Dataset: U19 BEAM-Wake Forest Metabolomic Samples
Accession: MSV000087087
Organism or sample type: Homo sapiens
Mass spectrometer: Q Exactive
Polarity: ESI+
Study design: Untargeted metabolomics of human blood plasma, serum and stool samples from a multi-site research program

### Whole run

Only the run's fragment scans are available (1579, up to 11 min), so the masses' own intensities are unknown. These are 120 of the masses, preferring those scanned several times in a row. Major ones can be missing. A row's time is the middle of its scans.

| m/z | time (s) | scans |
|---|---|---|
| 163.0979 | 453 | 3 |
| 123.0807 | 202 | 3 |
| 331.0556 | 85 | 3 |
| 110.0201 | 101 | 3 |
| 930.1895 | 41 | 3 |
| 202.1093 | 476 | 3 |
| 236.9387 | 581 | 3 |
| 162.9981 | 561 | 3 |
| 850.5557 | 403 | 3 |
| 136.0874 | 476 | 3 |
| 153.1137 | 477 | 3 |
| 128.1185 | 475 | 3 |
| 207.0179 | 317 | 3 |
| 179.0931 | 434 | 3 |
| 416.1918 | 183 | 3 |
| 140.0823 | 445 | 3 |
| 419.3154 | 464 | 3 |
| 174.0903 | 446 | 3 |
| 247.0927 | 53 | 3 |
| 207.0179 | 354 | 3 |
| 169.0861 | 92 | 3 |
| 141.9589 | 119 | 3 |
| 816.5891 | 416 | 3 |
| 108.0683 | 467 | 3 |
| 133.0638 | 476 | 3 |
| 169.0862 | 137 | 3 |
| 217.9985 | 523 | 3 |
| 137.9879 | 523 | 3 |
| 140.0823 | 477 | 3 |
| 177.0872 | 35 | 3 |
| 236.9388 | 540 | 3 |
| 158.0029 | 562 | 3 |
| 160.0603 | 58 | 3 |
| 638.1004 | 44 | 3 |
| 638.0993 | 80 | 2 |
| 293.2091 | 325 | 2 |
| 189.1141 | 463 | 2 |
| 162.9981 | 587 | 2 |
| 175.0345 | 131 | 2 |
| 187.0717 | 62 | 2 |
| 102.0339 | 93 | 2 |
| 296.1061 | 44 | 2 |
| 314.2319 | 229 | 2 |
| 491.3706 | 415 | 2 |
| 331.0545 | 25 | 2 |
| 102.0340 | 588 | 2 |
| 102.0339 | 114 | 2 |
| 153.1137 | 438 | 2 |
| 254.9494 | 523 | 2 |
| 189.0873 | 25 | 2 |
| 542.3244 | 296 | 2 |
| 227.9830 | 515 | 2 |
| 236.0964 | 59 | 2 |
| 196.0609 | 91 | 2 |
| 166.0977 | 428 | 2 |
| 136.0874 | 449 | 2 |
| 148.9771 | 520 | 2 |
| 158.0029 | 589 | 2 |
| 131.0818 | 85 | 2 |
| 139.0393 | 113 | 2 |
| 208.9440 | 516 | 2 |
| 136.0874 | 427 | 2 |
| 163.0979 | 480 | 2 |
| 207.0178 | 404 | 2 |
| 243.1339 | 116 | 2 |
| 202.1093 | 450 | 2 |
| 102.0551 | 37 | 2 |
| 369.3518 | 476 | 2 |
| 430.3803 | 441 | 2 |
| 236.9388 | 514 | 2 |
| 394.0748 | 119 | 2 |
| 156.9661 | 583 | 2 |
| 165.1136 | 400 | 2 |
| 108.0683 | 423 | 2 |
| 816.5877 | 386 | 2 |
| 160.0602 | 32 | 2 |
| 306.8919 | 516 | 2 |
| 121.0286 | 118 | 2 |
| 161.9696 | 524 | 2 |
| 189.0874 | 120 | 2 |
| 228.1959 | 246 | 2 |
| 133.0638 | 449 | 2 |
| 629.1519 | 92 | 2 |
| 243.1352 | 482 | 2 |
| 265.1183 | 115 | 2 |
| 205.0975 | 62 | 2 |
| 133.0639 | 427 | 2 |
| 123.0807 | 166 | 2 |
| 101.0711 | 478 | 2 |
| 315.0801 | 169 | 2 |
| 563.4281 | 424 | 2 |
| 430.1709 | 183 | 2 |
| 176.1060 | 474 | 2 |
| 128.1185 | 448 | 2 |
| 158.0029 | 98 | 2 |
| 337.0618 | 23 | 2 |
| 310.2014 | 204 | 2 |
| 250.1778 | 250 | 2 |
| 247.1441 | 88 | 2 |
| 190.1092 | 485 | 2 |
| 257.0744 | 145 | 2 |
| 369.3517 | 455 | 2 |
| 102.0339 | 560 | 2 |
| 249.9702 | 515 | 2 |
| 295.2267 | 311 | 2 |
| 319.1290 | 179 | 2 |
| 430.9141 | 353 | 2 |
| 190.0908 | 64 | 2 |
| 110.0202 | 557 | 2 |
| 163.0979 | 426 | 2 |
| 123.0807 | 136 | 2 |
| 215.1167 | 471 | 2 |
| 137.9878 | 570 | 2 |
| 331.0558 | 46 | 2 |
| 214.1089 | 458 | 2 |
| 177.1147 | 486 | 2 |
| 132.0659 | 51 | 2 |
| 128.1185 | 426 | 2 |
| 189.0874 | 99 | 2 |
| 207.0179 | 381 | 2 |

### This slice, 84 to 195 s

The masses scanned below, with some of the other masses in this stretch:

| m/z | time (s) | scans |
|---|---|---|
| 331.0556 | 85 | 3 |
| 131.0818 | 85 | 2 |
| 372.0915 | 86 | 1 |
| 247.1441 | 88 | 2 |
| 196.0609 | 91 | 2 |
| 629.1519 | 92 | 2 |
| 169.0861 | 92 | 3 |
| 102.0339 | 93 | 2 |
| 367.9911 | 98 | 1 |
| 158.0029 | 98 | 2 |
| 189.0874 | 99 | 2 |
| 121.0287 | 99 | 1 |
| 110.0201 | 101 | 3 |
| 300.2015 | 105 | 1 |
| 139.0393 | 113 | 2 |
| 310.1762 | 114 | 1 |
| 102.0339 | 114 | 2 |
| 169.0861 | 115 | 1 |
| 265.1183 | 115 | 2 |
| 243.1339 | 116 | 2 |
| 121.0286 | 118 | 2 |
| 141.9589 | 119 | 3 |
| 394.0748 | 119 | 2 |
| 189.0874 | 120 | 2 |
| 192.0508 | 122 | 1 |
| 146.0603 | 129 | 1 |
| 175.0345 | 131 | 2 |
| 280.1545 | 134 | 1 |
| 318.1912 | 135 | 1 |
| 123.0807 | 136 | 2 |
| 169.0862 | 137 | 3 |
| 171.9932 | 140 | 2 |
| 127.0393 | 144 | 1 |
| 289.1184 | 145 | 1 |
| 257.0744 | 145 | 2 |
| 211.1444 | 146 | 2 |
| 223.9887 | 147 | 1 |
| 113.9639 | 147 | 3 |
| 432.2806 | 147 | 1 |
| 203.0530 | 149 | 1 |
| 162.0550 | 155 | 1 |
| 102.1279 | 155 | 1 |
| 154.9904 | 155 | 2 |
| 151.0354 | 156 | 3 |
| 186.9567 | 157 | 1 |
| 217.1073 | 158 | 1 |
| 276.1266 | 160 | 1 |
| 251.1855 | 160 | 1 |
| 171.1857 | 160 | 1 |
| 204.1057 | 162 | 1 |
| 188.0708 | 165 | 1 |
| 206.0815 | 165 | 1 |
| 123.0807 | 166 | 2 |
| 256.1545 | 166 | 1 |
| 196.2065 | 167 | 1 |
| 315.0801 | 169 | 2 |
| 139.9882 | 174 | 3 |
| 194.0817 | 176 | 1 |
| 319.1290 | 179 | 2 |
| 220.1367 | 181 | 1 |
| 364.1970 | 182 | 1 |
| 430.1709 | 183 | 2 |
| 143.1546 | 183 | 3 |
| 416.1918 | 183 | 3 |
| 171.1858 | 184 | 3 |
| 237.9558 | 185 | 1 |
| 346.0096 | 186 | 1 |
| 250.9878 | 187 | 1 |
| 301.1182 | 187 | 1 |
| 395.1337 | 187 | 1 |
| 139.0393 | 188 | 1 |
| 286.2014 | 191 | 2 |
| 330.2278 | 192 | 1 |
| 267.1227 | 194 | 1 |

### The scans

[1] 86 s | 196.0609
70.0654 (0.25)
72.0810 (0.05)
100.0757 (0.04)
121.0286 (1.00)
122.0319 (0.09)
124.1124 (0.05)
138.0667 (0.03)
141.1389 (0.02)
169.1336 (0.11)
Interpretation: Ion formula probably C9H10NO4+.
Annotated peaks: 121.0286 = C7H5O2+ (C2H5NO2 lost)

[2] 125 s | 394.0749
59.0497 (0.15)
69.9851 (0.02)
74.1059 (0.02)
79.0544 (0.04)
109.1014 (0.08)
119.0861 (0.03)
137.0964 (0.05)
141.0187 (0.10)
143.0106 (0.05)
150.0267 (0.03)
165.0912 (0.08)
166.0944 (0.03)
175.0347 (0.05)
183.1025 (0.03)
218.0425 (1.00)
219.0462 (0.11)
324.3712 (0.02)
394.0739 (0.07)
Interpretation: Ion C15H17NNaO10+, likely [M+Na]+ of C15H17NO10; structure open. This scan alone may not settle the call.
Chance of each structure for C15H17NO10 [M+Na]+: 0.16 O=C(O)CNC(=O)c1ccccc1OC1OC(C(=O)O)C(O)C(O)C1O | 0.03 salicyluric beta-glucuronide, O=C(CNC(=O)c1ccccc1O)OC1OC(C(=O)O)C(O)C(O)C1O | 0.81 none of these
Annotated peaks: 59.0497 = C3H7O+ | 109.1014 = C8H13+ | 137.0964 = C9H13O+ | 141.0187 = C6H5O4+ | 143.0106 = C7H4NaO2+ | 165.0912 = C10H13O2+ | 218.0425 = C9H9NNaO4+ | 394.0739 = precursor

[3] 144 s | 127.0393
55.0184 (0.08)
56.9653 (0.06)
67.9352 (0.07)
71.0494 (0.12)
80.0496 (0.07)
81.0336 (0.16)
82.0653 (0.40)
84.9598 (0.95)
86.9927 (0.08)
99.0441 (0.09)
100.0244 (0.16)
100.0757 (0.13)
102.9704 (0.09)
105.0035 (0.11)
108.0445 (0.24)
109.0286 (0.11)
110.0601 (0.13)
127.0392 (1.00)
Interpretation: Ion formula probably C6H7O3+. This ion alone may not settle the call. Some main peaks are unassigned, so the spectrum may be mixed.

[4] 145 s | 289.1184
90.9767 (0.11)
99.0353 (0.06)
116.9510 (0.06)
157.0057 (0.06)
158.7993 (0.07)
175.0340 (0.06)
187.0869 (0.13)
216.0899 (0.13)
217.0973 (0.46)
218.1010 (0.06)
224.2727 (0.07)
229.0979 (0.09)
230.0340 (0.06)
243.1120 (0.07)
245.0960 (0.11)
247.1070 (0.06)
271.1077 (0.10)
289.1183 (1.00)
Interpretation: Ion C15H17N2O4+, likely [M+H]+ of C15H16N2O4; structure open.

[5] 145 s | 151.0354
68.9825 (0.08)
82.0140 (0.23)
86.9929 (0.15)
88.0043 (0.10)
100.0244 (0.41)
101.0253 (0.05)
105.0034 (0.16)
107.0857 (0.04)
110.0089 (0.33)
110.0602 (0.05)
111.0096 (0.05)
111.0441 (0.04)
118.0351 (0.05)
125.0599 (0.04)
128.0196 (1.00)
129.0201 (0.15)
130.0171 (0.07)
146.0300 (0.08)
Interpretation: Likely magnesium adduct ion: MgC5H7N2O2+.

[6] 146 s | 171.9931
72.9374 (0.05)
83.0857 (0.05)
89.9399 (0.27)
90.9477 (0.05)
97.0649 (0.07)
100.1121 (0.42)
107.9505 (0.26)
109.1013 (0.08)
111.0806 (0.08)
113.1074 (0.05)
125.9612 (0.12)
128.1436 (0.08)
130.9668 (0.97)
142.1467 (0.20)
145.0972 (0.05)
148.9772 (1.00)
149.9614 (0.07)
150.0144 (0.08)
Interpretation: Reads as inorganic or metal-containing ion.

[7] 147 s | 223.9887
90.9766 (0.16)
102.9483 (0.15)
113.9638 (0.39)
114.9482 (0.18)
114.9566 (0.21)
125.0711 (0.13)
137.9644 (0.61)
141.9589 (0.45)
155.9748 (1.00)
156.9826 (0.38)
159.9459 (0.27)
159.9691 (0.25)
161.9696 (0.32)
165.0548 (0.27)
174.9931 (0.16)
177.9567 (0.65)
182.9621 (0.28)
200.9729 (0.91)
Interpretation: Reads as inorganic or metal-containing ion.

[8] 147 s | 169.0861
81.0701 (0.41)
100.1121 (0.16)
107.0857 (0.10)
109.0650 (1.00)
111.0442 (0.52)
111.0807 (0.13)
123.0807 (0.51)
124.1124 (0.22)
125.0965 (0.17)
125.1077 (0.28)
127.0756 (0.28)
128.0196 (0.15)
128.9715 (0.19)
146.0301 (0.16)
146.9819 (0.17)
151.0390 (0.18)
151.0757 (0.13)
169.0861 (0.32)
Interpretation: Ion C9H13O3+, likely [M+H]+ of C9H12O3; structure open.
Chance of each structure for C9H12O3 [M+H]+: 0.11 3,5-dimethyl-5-(2-oxopropyl)furan-2-one, CC(=O)CC1(C)C=C(C)C(=O)O1 | 0.09 3-methyl-2-(3-oxobutyl)-2H-furan-5-one, CC(=O)CCC1OC(=O)C=C1C | 0.04 2-(3-oxobutyl)cyclopentane-1,3-dione, CC(=O)CCC1C(=O)CCC1=O | 0.04 CC(=O)CCC1=C(C)COC1=O (in silico) | 0.72 none of these
Annotated peaks: 81.0701 = C6H9+ (C3H4O3 lost) | 107.0857 = C8H11+ (CH2O3 lost) | 109.0650 = C7H9O+ (C2H4O2 lost) | 111.0442 = C6H7O2+ (C3H6O lost) | 111.0807 = C7H11O+ (C2H2O2 lost) | 123.0807 = C8H11O+ (CH2O2 lost) | 125.0965 = C8H13O+ (CO2 lost) | 127.0756 = C7H11O2+ (C2H2O lost) | 151.0757 = C9H11O2+ (H2O lost) | 169.0861 = precursor

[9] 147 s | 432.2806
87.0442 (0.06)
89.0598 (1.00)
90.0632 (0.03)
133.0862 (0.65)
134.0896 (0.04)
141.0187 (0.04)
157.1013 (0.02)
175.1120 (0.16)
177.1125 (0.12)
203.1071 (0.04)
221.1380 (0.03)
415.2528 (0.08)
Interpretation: Likely Nonaethylene glycol, OCCOCCOCCOCCOCCOCCOCCOCCOCCO (C18H38O10, [M+NH4]+). Likely class: Organooxygen compounds.
Chance of each structure for C18H38O10 [M+NH4]+: 0.86 Nonaethylene glycol, OCCOCCOCCOCCOCCOCCOCCOCCOCCO | 0.14 none of these
Annotated peaks: 87.0442 = C4H7O2+ | 89.0598 = C4H9O2+ from *CCOCCO | 133.0862 = C6H13O3+ from *CCOCCOCCO | 141.0187 = C6H5O4+ | 175.1120 = C12H15O+ | 177.1125 = C8H17O4+ from *CCOCCOCCOCCO

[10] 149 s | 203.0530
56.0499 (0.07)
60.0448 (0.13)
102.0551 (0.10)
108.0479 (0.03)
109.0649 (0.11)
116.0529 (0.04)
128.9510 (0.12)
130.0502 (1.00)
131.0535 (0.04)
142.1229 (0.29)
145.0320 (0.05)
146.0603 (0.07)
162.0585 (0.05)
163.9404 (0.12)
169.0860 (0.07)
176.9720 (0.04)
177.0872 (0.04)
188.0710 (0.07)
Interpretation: Small ions: 130.0502 C5H8NO3+, 60.0448 C2H6NO+, 56.0499 C3H6N+. No confident formula. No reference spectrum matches.

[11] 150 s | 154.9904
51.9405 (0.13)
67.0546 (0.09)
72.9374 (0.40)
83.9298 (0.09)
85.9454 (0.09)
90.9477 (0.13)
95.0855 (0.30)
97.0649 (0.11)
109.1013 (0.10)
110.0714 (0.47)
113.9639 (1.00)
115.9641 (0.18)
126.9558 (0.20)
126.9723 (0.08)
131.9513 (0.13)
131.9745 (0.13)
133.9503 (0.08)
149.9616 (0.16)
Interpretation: Reads as inorganic or metal-containing ion.

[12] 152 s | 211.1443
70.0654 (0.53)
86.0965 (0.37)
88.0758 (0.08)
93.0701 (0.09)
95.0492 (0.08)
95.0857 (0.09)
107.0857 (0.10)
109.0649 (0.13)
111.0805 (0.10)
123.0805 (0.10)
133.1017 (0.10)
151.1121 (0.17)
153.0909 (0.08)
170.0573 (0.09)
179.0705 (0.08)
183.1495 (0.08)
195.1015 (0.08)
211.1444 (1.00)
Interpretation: Likely Cyclo(proline-leucine), CC(C)CC1NC(=O)C2CCCN2C1=O or a close isomer (C11H18N2O2, [M+H]+).
Chance of each structure for C11H18N2O2 [M+H]+: 0.48 Cyclo(proline-leucine), CC(C)CC1NC(=O)C2CCCN2C1=O | 0.03 CC(C)CC1C(=O)NC2CCCN2C1=O | 0.49 none of these
Annotated peaks: 70.0654 = C4H8N+ | 86.0965 = C5H12N+ | 88.0758 = C4H10NO+ | 93.0701 = C7H9+ | 95.0492 = C6H7O+ | 95.0857 = C7H11+ | 107.0857 = C8H11+ | 109.0649 = C7H9O+ | 111.0805 = C7H11O+ | 123.0805 = C8H11O+ (C3H8N2O lost) | 133.1017 = C10H13+ (CH6N2O2 lost) | 151.1121 = C10H15O+ (CH4N2O lost) | 153.0909 = C9H13O2+ (C2H6N2 lost) | 183.1495 = C10H19N2O+ (CO lost) | 211.1444 = precursor

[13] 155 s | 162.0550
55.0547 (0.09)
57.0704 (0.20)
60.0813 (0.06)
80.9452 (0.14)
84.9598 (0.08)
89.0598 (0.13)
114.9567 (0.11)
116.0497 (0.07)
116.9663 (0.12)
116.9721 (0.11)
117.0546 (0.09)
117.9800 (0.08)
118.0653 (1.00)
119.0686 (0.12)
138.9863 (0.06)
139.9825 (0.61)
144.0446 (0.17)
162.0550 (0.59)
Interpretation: Ion C9H8NO2+, likely [M+H]+ of C9H7NO2; structure open.

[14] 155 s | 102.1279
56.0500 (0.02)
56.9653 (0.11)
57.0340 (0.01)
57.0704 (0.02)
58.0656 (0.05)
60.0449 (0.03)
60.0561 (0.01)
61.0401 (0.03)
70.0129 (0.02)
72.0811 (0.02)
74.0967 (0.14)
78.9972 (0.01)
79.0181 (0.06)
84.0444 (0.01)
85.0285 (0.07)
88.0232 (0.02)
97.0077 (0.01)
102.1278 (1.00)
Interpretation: Ion C6H16N+, likely [M+H]+ of C6H15N; structure open.

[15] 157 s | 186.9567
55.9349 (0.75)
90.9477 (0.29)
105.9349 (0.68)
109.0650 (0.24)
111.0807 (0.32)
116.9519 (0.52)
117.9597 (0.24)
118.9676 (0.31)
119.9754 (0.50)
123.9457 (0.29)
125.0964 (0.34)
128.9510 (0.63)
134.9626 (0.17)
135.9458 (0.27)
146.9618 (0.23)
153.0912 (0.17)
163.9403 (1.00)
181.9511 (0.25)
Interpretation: Reads as inorganic or metal-containing ion.

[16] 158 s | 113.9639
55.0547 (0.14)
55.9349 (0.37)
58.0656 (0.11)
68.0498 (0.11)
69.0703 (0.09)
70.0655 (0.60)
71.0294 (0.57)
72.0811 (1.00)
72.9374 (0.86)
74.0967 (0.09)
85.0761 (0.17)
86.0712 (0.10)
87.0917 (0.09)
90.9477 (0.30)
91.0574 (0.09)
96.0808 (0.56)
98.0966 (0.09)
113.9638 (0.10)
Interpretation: Likely iron adduct ion: FeC2H4NO+. This scan alone may not settle the call.

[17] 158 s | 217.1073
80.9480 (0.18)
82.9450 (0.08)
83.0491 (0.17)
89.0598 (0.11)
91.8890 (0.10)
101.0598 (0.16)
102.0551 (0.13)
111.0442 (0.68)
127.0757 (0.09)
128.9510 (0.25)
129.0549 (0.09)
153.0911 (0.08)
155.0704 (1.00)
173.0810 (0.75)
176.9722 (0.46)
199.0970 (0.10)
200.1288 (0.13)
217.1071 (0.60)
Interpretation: Ion C10H17O5+, likely [M+H]+ of C10H16O5; structure open.
Chance of each structure: 0.45 Lactone G (AA-DEG), O=C1CCCCC(=O)OCCOCCO1 as [M+H]+ | 0.07 bis(2-hydroxyethyl) hexanedioate, O=C(CCCCC(=O)OCCO)OCCO as [M+H-H2O]+ | 0.48 none of these
Annotated peaks: 83.0491 = C5H7O+ | 89.0598 = C4H9O2+ | 101.0598 = C5H9O2+ | 111.0442 = C6H7O2+ | 127.0757 = C7H11O2+ (C3H6O3 lost) | 129.0549 = C6H9O3+ (C4H8O2 lost) | 153.0911 = C9H13O2+ (CH2O2 + H2O lost) | 155.0704 = C8H11O3+ (C2H6O2 lost) | 173.0810 = C8H13O4+ (C2H4O lost) | 199.0970 = C10H15O4+ (H2O lost) | 217.1071 = precursor

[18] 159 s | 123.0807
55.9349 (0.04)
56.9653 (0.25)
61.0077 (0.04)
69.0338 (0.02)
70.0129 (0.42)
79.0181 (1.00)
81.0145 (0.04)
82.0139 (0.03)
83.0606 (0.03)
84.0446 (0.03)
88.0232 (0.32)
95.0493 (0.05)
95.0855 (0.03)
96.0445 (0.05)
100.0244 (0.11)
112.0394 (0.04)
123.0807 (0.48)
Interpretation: Ion C8H11O+, likely [M+H]+ of C8H10O; structure open.

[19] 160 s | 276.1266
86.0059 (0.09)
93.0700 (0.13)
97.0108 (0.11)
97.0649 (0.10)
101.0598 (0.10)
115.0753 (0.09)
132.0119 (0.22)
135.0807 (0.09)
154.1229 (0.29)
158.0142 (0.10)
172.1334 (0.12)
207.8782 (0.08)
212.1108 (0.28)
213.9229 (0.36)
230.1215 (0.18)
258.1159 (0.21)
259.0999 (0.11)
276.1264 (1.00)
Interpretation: Ion C12H22NO4S+, likely [M+H]+ of C12H21NO4S; structure open.
Chance of each structure for C12H21NO4S [M+H]+: 0.53 2-(7-carboxyheptyl)-1,3-thiazolidine-4-carboxylic acid, O=C(O)CCCCCCCC1NC(C(=O)O)CS1 | 0.47 none of these
Annotated peaks: 86.0059 = C3H4NS+ | 93.0700 = C7H9+ | 97.0108 = C5H5S+ | 97.0649 = C6H9O+ | 101.0598 = C5H9O2+ | 115.0753 = C6H11O2+ | 132.0119 = C4H6NO2S+ | 135.0807 = C9H11O+ | 154.1229 = C9H16NO+ | 172.1334 = C9H18NO2+ | 212.1108 = C11H18NOS+ (CH2O2 + H2O lost) | 230.1215 = C11H20NO2S+ (CH2O2 lost) | 258.1159 = C12H20NO3S+ (H2O lost) | 259.0999 = C12H19O4S+ (NH3 lost) | 276.1264 = precursor

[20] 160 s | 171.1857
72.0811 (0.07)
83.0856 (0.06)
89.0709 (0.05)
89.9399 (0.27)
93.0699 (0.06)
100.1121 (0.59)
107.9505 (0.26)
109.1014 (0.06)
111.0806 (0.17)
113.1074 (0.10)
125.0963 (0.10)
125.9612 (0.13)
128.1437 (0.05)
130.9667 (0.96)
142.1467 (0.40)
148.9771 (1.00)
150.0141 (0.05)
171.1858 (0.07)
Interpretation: Composition C10H23N2+; not identified further. This scan alone may not settle the call. Some main peaks are unassigned, so the spectrum may be mixed.

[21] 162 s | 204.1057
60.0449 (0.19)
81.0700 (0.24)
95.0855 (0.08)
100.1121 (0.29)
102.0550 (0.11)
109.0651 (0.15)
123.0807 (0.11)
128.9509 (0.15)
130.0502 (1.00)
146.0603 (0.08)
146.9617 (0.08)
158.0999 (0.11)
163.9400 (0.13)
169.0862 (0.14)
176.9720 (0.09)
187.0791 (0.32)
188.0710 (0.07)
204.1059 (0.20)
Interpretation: Ion C9H18NO2S+, likely [M+H]+ of C9H17NO2S; structure open. This scan alone may not settle the call.
Chance of each structure for C9H17NO2S [M+H]+: 0.23 2-pentyl-1,3-thiazolidine-4-carboxylic acid, CCCCCC1NC(C(=O)O)CS1 | 0.19 2-pentan-2-yl-1,3-thiazolidine-4-carboxylic acid, CCCC(C)C1NC(C(=O)O)CS1 | 0.58 none of these
Annotated peaks: 60.0449 = C2H6NO+ | 81.0700 = C6H9+ | 95.0855 = C7H11+ | 100.1121 = C6H14N+ | 102.0550 = C4H8NO2+ | 109.0651 = C7H9O+ | 123.0807 = C8H11O+ | 158.0999 = C8H16NS+ (CH2O2 lost) | 187.0791 = C9H15O2S+ (NH3 lost) | 204.1059 = precursor

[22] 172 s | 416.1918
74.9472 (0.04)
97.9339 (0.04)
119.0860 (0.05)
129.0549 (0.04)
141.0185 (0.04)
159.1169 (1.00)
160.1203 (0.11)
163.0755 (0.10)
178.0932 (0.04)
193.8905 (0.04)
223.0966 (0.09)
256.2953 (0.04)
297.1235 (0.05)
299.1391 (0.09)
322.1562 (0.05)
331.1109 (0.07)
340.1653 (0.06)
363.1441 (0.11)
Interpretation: Ion formula probably C19H30NO9+. This ion alone may not settle the call.
Annotated peaks: 119.0860 = C9H11+ | 159.1169 = C12H15+ | 163.0755 = C10H11O2+ | 223.0966 = C12H15O4+ | 363.1441 = C19H23O7+ (2 H2O + NH3 lost)

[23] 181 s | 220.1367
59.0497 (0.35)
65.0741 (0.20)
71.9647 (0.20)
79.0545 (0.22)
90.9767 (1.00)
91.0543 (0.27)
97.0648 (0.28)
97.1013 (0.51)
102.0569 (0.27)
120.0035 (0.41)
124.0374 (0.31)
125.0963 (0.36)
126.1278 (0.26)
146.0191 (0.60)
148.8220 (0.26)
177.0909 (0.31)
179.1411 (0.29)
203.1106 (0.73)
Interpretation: Composition C10H22NO2S+; not identified further. This scan alone may not settle the call.

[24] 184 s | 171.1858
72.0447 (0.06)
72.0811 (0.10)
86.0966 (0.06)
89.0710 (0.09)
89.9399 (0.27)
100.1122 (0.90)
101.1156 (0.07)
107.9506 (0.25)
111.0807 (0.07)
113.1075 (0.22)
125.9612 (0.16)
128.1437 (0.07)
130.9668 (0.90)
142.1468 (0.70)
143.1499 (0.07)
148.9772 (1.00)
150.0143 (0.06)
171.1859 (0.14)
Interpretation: Composition C10H23N2+; not identified further. This scan alone may not settle the call. Some main peaks are unassigned, so the spectrum may be mixed.

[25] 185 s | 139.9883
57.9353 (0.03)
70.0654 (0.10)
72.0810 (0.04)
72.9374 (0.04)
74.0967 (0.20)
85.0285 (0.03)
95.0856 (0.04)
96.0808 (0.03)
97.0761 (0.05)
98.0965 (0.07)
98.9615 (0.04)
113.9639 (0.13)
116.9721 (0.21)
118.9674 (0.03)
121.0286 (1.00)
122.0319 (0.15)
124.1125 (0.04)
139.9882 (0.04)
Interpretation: Reads as inorganic or metal-containing ion. This scan alone may not settle the call.

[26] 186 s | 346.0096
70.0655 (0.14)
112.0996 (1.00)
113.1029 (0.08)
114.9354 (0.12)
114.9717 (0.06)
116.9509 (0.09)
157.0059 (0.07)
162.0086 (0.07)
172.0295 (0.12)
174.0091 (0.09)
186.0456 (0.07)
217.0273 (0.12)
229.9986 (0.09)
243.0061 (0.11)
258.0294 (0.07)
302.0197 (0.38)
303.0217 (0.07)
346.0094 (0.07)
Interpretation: Likely iron adduct ion: FeC10H14N2O8+. This scan alone may not settle the call.

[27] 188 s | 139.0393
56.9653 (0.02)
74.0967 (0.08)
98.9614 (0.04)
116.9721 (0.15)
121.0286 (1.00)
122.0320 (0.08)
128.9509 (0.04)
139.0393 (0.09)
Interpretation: Tentatively Salicylic acid, O=C(O)c1ccccc1O or a related isomer (C7H6O3, [M+H]+).
Chance of each structure for C7H6O3 [M+H]+: 0.33 Salicylic acid, O=C(O)c1ccccc1O | 0.11 O=C(O)C1=CC(=CO)C=C1 | 0.04 2-cyclopenta-2,4-dien-1-ylidene-2-hydroxyacetic acid, O=C(O)C(O)=C1C=CC=C1 | 0.52 none of these
Annotated peaks: 121.0286 = C7H5O2+ (H2O lost) | 139.0393 = precursor

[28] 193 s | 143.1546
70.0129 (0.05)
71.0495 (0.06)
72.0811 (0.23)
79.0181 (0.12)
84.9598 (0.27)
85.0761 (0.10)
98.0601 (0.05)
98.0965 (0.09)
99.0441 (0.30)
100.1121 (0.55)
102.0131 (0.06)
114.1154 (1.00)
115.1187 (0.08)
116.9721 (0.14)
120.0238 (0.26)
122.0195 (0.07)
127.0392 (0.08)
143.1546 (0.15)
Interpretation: Ion C8H19N2+, likely [M+H]+ of C8H18N2; structure open.
Annotated peaks: 72.0811 = C4H10N+ (C4H9N lost) | 85.0761 = C4H9N2+ (C4H10 lost) | 98.0965 = C6H12N+ (C2H7N lost) | 100.1121 = C6H14N+ (C2H5N lost) | 143.1546 = precursor

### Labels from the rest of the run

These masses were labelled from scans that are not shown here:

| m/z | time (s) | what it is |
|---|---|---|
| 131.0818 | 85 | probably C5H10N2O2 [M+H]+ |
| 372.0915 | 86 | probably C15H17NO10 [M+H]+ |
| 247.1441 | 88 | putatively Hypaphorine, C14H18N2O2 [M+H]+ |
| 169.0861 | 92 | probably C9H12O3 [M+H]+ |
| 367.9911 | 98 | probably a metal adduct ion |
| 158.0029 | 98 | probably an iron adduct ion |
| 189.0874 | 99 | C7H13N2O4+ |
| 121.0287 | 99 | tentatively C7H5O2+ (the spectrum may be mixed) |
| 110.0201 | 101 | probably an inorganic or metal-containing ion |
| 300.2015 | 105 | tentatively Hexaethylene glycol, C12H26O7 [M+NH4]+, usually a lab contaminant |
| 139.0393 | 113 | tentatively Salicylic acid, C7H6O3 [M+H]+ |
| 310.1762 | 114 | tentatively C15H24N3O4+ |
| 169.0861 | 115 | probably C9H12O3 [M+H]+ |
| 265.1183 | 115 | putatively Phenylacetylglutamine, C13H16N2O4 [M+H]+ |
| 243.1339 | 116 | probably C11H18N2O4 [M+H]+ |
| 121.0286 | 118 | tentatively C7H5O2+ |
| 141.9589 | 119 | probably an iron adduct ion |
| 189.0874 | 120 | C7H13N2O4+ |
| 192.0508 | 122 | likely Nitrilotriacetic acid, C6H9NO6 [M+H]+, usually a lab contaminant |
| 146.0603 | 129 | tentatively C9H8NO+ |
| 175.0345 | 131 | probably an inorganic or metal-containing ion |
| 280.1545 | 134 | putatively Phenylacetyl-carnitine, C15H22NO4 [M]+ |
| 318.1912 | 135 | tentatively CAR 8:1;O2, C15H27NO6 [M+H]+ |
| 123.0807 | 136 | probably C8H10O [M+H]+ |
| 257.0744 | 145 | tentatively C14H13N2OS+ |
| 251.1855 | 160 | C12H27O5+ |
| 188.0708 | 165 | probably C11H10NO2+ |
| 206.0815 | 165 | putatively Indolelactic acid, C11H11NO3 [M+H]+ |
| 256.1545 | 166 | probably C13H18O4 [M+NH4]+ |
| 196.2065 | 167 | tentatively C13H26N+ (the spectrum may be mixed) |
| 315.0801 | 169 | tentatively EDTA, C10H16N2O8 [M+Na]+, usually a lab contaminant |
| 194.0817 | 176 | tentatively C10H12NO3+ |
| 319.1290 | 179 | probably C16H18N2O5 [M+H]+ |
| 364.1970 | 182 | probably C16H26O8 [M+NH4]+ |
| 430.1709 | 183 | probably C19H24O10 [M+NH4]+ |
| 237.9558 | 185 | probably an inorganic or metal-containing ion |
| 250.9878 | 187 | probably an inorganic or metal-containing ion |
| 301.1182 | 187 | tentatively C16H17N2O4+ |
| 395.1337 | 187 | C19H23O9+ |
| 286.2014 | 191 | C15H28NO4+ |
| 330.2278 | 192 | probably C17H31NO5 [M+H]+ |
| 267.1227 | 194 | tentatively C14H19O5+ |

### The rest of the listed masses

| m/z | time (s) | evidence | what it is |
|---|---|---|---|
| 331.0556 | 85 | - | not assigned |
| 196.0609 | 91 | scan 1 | tentatively C9H10NO4+ |
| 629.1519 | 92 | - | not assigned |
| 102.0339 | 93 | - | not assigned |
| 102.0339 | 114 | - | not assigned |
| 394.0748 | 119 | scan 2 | probably C15H17NO10 [M+Na]+ |
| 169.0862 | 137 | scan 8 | probably C9H12O3 [M+H]+ |
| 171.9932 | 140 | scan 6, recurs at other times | probably an inorganic or metal-containing ion (perhaps background, or a peak's tail) |
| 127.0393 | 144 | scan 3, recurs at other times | tentatively C6H7O3+ (the spectrum may be mixed) (perhaps background, or a peak's tail) |
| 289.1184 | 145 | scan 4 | probably C15H16N2O4 [M+H]+ |
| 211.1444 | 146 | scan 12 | likely Cyclo(proline-leucine) or an isomer, C11H18N2O2 [M+H]+ |
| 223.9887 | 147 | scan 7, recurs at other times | probably an inorganic or metal-containing ion (perhaps background, or a peak's tail) |
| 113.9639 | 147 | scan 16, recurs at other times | probably an iron adduct ion (perhaps background, or a peak's tail) |
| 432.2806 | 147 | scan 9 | likely Nonaethylene glycol, C18H38O10 [M+NH4]+, usually a lab contaminant |
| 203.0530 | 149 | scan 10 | not assigned |
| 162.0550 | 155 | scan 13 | probably C9H7NO2 [M+H]+ |
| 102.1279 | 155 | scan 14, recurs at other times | probably C6H15N [M+H]+ (perhaps background, or a peak's tail) |
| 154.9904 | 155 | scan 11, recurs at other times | probably an inorganic or metal-containing ion (perhaps background, or a peak's tail) |
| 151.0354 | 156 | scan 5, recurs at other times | probably a magnesium adduct ion (perhaps background, or a peak's tail) |
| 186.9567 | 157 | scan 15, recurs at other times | probably an inorganic or metal-containing ion (perhaps background, or a peak's tail) |
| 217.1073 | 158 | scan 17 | probably C10H16O5 [M+H]+ |
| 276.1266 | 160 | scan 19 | probably C12H21NO4S [M+H]+ |
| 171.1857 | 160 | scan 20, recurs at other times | probably C10H23N2+ (the spectrum may be mixed) (perhaps background, or a peak's tail) |
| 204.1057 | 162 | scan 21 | probably C9H17NO2S [M+H]+ |
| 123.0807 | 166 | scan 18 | probably C8H10O [M+H]+ |
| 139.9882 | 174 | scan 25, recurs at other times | probably an inorganic or metal-containing ion (perhaps background, or a peak's tail) |
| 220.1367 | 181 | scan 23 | probably C10H22NO2S+ |
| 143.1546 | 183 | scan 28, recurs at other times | probably C8H18N2 [M+H]+ (perhaps background, or a peak's tail) |
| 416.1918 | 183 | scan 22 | tentatively C19H30NO9+ |
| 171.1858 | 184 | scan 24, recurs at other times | probably C10H23N2+ (the spectrum may be mixed) (perhaps background, or a peak's tail) |
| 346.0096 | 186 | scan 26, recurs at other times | probably an iron adduct ion (perhaps background, or a peak's tail) |
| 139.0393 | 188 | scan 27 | tentatively Salicylic acid or an isomer, C7H6O3 [M+H]+ |